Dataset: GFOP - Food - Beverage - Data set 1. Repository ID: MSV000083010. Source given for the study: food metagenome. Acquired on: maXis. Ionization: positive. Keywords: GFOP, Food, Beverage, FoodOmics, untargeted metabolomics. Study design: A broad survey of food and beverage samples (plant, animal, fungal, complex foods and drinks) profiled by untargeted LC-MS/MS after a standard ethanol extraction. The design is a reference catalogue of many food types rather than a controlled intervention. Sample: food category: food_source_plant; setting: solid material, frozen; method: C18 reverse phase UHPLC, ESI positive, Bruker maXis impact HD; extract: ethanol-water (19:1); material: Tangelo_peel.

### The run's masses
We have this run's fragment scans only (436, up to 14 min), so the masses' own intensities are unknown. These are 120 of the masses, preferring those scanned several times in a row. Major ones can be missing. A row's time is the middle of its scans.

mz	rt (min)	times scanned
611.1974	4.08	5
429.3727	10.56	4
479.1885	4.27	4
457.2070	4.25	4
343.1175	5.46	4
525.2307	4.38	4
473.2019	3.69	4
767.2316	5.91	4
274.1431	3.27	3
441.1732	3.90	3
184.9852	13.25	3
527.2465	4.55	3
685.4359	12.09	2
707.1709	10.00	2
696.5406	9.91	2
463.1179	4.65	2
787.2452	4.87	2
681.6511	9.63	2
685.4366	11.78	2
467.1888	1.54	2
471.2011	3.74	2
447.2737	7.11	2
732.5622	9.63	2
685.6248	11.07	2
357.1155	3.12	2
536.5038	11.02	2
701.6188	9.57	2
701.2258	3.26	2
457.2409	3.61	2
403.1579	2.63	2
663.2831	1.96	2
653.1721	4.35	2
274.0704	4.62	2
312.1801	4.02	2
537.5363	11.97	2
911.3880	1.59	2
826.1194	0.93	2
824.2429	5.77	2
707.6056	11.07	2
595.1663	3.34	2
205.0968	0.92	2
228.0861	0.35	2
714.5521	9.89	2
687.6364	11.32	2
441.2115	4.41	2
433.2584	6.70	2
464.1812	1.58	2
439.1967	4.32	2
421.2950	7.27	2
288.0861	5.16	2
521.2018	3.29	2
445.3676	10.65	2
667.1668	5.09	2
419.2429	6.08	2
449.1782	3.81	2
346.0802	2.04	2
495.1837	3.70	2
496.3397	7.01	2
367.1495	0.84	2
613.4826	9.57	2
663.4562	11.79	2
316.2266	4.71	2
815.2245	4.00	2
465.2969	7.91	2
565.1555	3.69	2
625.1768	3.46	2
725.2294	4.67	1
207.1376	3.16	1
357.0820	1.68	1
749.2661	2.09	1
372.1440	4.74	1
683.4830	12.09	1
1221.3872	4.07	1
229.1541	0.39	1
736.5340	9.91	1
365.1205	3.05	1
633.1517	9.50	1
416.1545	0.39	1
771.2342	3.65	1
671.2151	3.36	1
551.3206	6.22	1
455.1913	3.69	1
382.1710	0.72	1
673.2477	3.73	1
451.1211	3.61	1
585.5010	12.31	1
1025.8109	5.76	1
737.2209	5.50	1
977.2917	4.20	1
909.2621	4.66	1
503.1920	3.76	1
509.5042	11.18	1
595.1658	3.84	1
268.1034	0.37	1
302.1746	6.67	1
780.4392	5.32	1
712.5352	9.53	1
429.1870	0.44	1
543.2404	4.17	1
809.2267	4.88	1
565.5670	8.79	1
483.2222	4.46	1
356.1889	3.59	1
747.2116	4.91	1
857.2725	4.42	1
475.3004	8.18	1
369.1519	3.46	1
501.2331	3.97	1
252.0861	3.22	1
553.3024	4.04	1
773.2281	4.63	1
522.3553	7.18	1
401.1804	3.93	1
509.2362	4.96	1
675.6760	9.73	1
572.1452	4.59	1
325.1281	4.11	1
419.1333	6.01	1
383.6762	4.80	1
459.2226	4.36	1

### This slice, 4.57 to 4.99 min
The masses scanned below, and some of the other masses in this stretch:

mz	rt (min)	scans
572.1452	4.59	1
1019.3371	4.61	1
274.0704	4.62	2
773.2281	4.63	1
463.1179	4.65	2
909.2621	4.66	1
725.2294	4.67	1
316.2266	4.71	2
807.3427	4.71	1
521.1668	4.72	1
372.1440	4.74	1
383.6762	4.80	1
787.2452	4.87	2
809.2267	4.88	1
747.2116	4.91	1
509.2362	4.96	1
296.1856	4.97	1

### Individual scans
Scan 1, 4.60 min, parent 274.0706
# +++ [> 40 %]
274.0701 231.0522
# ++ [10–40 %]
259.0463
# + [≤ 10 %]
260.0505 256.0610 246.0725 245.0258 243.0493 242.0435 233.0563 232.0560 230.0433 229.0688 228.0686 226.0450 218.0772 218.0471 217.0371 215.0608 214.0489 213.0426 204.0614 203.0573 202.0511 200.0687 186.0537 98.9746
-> Ion C14H12NO5+, likely [M+H]+ of C14H11NO5; structure open. Confidence 0.98.
Assigned peaks:
  203.0573 C11H9NO3+•
  214.0489 C12H8NO3+
  230.0433 C12H8NO4+
  231.0522 C12H9NO4+•
  242.0435 C13H8NO4+
  259.0463 C13H9NO5+•
  274.0701 C14H12NO5+ precursor

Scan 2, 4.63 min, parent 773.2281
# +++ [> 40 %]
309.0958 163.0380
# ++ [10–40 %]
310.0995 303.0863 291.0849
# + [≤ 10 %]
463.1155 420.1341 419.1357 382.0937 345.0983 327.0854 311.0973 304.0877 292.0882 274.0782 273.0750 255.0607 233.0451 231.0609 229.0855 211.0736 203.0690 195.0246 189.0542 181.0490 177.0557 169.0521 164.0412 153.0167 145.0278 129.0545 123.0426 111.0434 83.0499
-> Tentatively COc1ccc(C2CC(=O)c3c(O)cc(OC4OC(COC5OC(C)C(O)C(O)C5O)C(O)C(OC(=O)C=Cc5ccc(O)c(O)c5)C4O)cc3O2)cc1O or a related isomer (C37H40O18, [M+H]+). Confidence 0.51.
Assigned peaks:
  163.0380 C9H7O3+
  229.0855 C14H13O3+
  291.0849 C15H15O6+
  303.0863 C16H15O6+
  309.0958 C15H17O7+

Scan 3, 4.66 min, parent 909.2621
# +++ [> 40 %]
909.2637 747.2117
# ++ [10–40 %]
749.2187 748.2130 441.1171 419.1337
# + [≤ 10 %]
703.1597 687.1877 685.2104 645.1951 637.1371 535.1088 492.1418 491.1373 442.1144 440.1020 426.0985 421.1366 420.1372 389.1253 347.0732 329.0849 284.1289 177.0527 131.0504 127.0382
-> Tentatively COc1ccc(-c2oc3c(OC)c(OC)c(OC)c(OC)c3c(=O)c2OC2OC(COC(=O)CC(C)(O)CC(=O)OC3OC(CO)C(O)C(O)C3O)C(O)C(O)C2O)cc1OC or a related isomer (C39H50O23, [M+Na]+). Confidence 0.51.
Assigned peaks:
  419.1337 C21H23O9+
  441.1171 C23H21O9+
  909.2637 C39H50NaO23+ precursor
Chance of each structure for C39H50O23 [M+Na]+:
  COc1ccc(-c2oc3c(OC)c(OC)c(OC)c(OC)c3c(=O)c2OC2OC(COC(=O)CC(C)(O)CC(=O)OC3OC(CO)C(O)C(O)C3O)C(O)C(O)C2O)cc1OC: 0.19
  other: 0.81

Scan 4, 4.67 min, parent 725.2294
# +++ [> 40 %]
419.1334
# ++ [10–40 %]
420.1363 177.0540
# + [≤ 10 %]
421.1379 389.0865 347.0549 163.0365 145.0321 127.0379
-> Tentatively Natsudaidain 3-(4-O-3-hydroxy-3-methylglutaroylglucoside), COc1ccc(-c2oc3c(OC)c(OC)c(OC)c(OC)c3c(=O)c2OC2OC(CO)C(OC(=O)CC(C)(O)CC(=O)O)C(O)C2O)cc1OC or a related isomer (C33H40O18, [M+H]+). Confidence 0.52. Likely class: Flavonoids.
Assigned peaks:
  127.0379 C6H7O3+
  177.0540 C10H9O3+
  347.0549 C20H11O6+
  389.0865 C19H17O9+
  419.1334 C21H23O9+
Chance of each structure for C33H40O18 [M+H]+:
  Natsudaidain 3-(4-O-3-hydroxy-3-methylglutaroylglucoside), COc1ccc(-c2oc3c(OC)c(OC)c(OC)c(OC)c3c(=O)c2OC2OC(CO)C(OC(=O)CC(C)(O)CC(=O)O)C(O)C2O)cc1OC: 0.43
  COc1ccc(-c2oc3c(OC)c(OC)c(OC)c(OC)c3c(=O)c2OC2OC(COC(=O)CC(C)(O)CC(=O)O)C(O)C(O)C2O)cc1OC: 0.36
  other: 0.21

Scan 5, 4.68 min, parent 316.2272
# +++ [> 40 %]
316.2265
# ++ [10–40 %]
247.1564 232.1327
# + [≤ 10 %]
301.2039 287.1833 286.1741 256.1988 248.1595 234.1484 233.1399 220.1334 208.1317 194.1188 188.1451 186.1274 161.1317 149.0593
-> Composition C20H30NO2+; not identified further. Confidence 0.98.
Assigned peaks:
  149.0593 C9H9O2+
  161.1317 C12H17+
  186.1274 C13H16N+
  220.1334 C13H18NO2+
  232.1327 C14H18NO2+
  233.1399 C14H19NO2+•
  234.1484 C14H20NO2+
  247.1564 C15H21NO2+•
  301.2039 C19H27NO2+•
  316.2265 C20H30NO2+ precursor

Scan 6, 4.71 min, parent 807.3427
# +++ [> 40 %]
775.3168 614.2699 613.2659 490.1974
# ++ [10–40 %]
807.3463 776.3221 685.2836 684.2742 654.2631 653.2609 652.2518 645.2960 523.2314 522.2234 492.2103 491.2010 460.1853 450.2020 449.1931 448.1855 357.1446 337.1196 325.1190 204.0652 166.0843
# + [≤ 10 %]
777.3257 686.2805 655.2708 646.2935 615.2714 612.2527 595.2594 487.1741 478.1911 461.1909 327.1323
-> Ion C41H51N4O13+, likely [M+H]+ of C41H50N4O13; structure open. Confidence 0.92. Likely class: Tetrapyrroles and derivatives.
Assigned peaks:
  166.0843 C7H10N4O+•
  204.0652 C11H10NO3+
  325.1190 C21H15N3O+•
  327.1323 C18H19N2O4+
  337.1196 C7H21N4O11+
  357.1446 C19H21N2O5+
  448.1855 C25H26N3O5+
  450.2020 C25H28N3O5+
  460.1853 C26H26N3O5+
  478.1911 C20H32NO12+
  487.1741 C29H27O7+
  491.2010 C24H31N2O9+
  492.2103 C27H30N3O6+
  612.2527 C31H38N3O10+
  646.2935 C32H44N3O11+
  652.2518 C38H38NO9+
  653.2609 C38H39NO9+•
  654.2631 C33H40N3O11+
  655.2708 C35H43O12+
  684.2742 C34H42N3O12+
  775.3168 C40H47N4O12+
  807.3463 C41H51N4O13+ precursor
Chance of each structure for C41H50N4O13 [M+H]+:
  C=CC1=C(C)C(Cc2[nH]c(C3c4[nH]c(Cc5[nH]c(C=O)c(C)c5CCOC5OC(CO)C(O)C(O)C5O)c(C)c4C(=O)C3C(=O)OC)c(CCC(=O)O)c2C)NC1=O: 0.50
  other: 0.50

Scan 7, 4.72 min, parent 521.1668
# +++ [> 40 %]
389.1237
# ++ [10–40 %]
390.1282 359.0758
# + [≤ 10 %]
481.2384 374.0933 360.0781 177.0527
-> Best ion formula, uncertain: C25H29O12+. Confidence 0.59.
Assigned peaks:
  359.0758 C18H15O8+
  389.1237 C20H21O8+

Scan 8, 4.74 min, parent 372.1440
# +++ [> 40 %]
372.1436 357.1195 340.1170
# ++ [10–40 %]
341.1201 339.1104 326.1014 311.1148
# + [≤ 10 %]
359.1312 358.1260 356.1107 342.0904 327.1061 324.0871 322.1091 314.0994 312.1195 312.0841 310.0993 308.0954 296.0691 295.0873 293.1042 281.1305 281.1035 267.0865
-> Ion C20H22NO6+, likely [M+H]+ of C20H21NO6; structure open. Confidence 0.91.
Assigned peaks:
  267.0865 C13H15O6+
  311.1148 C18H17NO4+•
  326.1014 C18H16NO5+
  339.1104 C19H17NO5+•
  340.1170 C19H18NO5+
  356.1107 C19H18NO6+
  357.1195 C19H19NO6+•
  372.1436 C20H22NO6+ precursor

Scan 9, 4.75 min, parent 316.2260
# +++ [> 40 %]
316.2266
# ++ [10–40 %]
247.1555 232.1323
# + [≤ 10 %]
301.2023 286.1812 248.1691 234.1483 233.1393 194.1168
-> Best ion formula, uncertain: C20H30NO2+. A better scan would help confirm this. Confidence 0.89.
Assigned peaks:
  194.1168 C11H16NO2+
  232.1323 C14H18NO2+
  234.1483 C14H20NO2+
  247.1555 C15H21NO2+•
  301.2023 C19H27NO2+•
  316.2266 C20H30NO2+ precursor

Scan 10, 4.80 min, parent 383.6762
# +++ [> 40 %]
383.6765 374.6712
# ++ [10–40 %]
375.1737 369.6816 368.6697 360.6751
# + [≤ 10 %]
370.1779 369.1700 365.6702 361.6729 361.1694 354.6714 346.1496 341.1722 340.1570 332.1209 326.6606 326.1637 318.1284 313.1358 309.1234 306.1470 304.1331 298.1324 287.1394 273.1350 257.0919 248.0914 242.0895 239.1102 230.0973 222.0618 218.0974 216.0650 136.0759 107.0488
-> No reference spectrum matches. No formula scored well. Fragments with one fitting formula: 136.0759 C8H10NO+, 107.0488 C7H7O+.

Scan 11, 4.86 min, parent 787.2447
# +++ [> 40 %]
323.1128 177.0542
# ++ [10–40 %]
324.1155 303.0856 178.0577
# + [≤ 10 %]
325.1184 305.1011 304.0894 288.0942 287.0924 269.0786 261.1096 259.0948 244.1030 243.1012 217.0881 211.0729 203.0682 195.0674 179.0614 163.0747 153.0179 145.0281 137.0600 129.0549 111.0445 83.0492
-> Composition C38H43O18+; not identified further. Confidence 0.98. Likely class: Flavonoids.
Assigned peaks:
  145.0281 C9H5O2+
  177.0542 C10H9O3+
  303.0856 C16H15O6+
  305.1011 C16H17O6+
  323.1128 C16H19O7+

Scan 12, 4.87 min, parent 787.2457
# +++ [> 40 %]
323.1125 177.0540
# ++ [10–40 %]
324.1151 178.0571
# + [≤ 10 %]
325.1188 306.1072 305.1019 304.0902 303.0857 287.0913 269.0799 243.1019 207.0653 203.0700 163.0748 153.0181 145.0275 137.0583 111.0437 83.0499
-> Composition C38H43O18+; not identified further. Confidence 0.98. Likely class: Flavonoids.
Assigned peaks:
  145.0275 C9H5O2+
  177.0540 C10H9O3+
  243.1019 C15H15O3+
  287.0913 C16H15O5+
  303.0857 C16H15O6+
  305.1019 C16H17O6+
  323.1125 C16H19O7+

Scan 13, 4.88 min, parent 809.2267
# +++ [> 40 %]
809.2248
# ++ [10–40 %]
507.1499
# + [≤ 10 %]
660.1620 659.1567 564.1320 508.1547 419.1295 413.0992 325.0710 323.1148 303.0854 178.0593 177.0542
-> Ion C38H42NaO18+, likely [M+Na]+ of C38H42O18; structure open. This ion alone may not settle the call. Confidence 0.91.
Assigned peaks:
  177.0542 C10H9O3+
  303.0854 C16H15O6+
  325.0710 C18H13O6+
  419.1295 C19H24NaO9+
  809.2248 C38H42NaO18+ precursor

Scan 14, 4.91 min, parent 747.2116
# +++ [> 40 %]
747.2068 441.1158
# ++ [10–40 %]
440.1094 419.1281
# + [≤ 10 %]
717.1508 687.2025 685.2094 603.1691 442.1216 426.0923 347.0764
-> Tentatively Natsudaidain 3-(4-O-3-hydroxy-3-methylglutaroylglucoside), COc1ccc(-c2oc3c(OC)c(OC)c(OC)c(OC)c3c(=O)c2OC2OC(CO)C(OC(=O)CC(C)(O)CC(=O)O)C(O)C2O)cc1OC or a related isomer (C33H40O18, [M+Na]+). Confidence 0.51.
Assigned peaks:
  347.0764 C17H15O8+
  440.1094 C23H20O9+•
  685.2094 C32H38NaO15+
  747.2068 C33H40NaO18+ precursor
Chance of each structure for C33H40O18 [M+Na]+:
  Natsudaidain 3-(4-O-3-hydroxy-3-methylglutaroylglucoside), COc1ccc(-c2oc3c(OC)c(OC)c(OC)c(OC)c3c(=O)c2OC2OC(CO)C(OC(=O)CC(C)(O)CC(=O)O)C(O)C2O)cc1OC: 0.42
  COc1ccc(-c2oc3c(OC)c(OC)c(OC)c(OC)c3c(=O)c2OC2OC(COC(=O)CC(C)(O)CC(=O)O)C(O)C(O)C2O)cc1OC: 0.20
  other: 0.38

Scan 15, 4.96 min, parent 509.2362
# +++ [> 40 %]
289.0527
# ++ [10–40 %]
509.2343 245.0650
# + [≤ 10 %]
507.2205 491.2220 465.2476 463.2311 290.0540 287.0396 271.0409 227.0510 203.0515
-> Ion C24H38NaO10+, likely [M+Na]+ of C24H38O10; structure open. Confidence 0.98.
Assigned peaks:
  245.0650 C10H13O7+
  289.0527 C9H14NaO9+
  509.2343 C24H38NaO10+ precursor

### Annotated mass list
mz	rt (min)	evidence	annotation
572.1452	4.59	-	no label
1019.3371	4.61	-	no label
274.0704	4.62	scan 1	probably C14H11NO5 [M+H]+
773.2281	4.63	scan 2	tentatively COc1ccc(C2CC(=O)c3c(O)cc(OC4OC(COC5OC(C)C(O)C(O)C5O)C(O)C(OC(=O)C=Cc5ccc(O)c(O)c5)C4O)cc3O2)cc1O or an isomer, C37H40O18 [M+H]+
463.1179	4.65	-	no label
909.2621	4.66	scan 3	tentatively COc1ccc(-c2oc3c(OC)c(OC)c(OC)c(OC)c3c(=O)c2OC2OC(COC(=O)CC(C)(O)CC(=O)OC3OC(CO)C(O)C(O)C3O)C(O)C(O)C2O)cc1OC or an isomer, C39H50O23 [M+Na]+
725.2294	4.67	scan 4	tentatively Natsudaidain 3-(4-O-3-hydroxy-3-methylglutaroylglucoside) or an isomer, C33H40O18 [M+H]+
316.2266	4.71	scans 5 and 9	C20H30NO2+
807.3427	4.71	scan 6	probably C41H50N4O13 [M+H]+
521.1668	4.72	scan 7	tentatively C25H29O12+
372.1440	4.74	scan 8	probably C20H21NO6 [M+H]+
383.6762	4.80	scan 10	no label
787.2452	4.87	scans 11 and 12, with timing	probably [M+H]+ of the molecule that gives 809.2267 (C38H42O18)
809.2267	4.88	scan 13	probably C38H42O18 [M+Na]+
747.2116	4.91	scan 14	tentatively Natsudaidain 3-(4-O-3-hydroxy-3-methylglutaroylglucoside) or an isomer, C33H40O18 [M+Na]+
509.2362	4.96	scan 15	probably C24H38O10 [M+Na]+
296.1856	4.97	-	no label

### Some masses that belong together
- At 4.88 min, 2 masses probably come from one molecule, C38H42O18: 809.2267 [M+Na]+ and 787.2452 [M+H]+.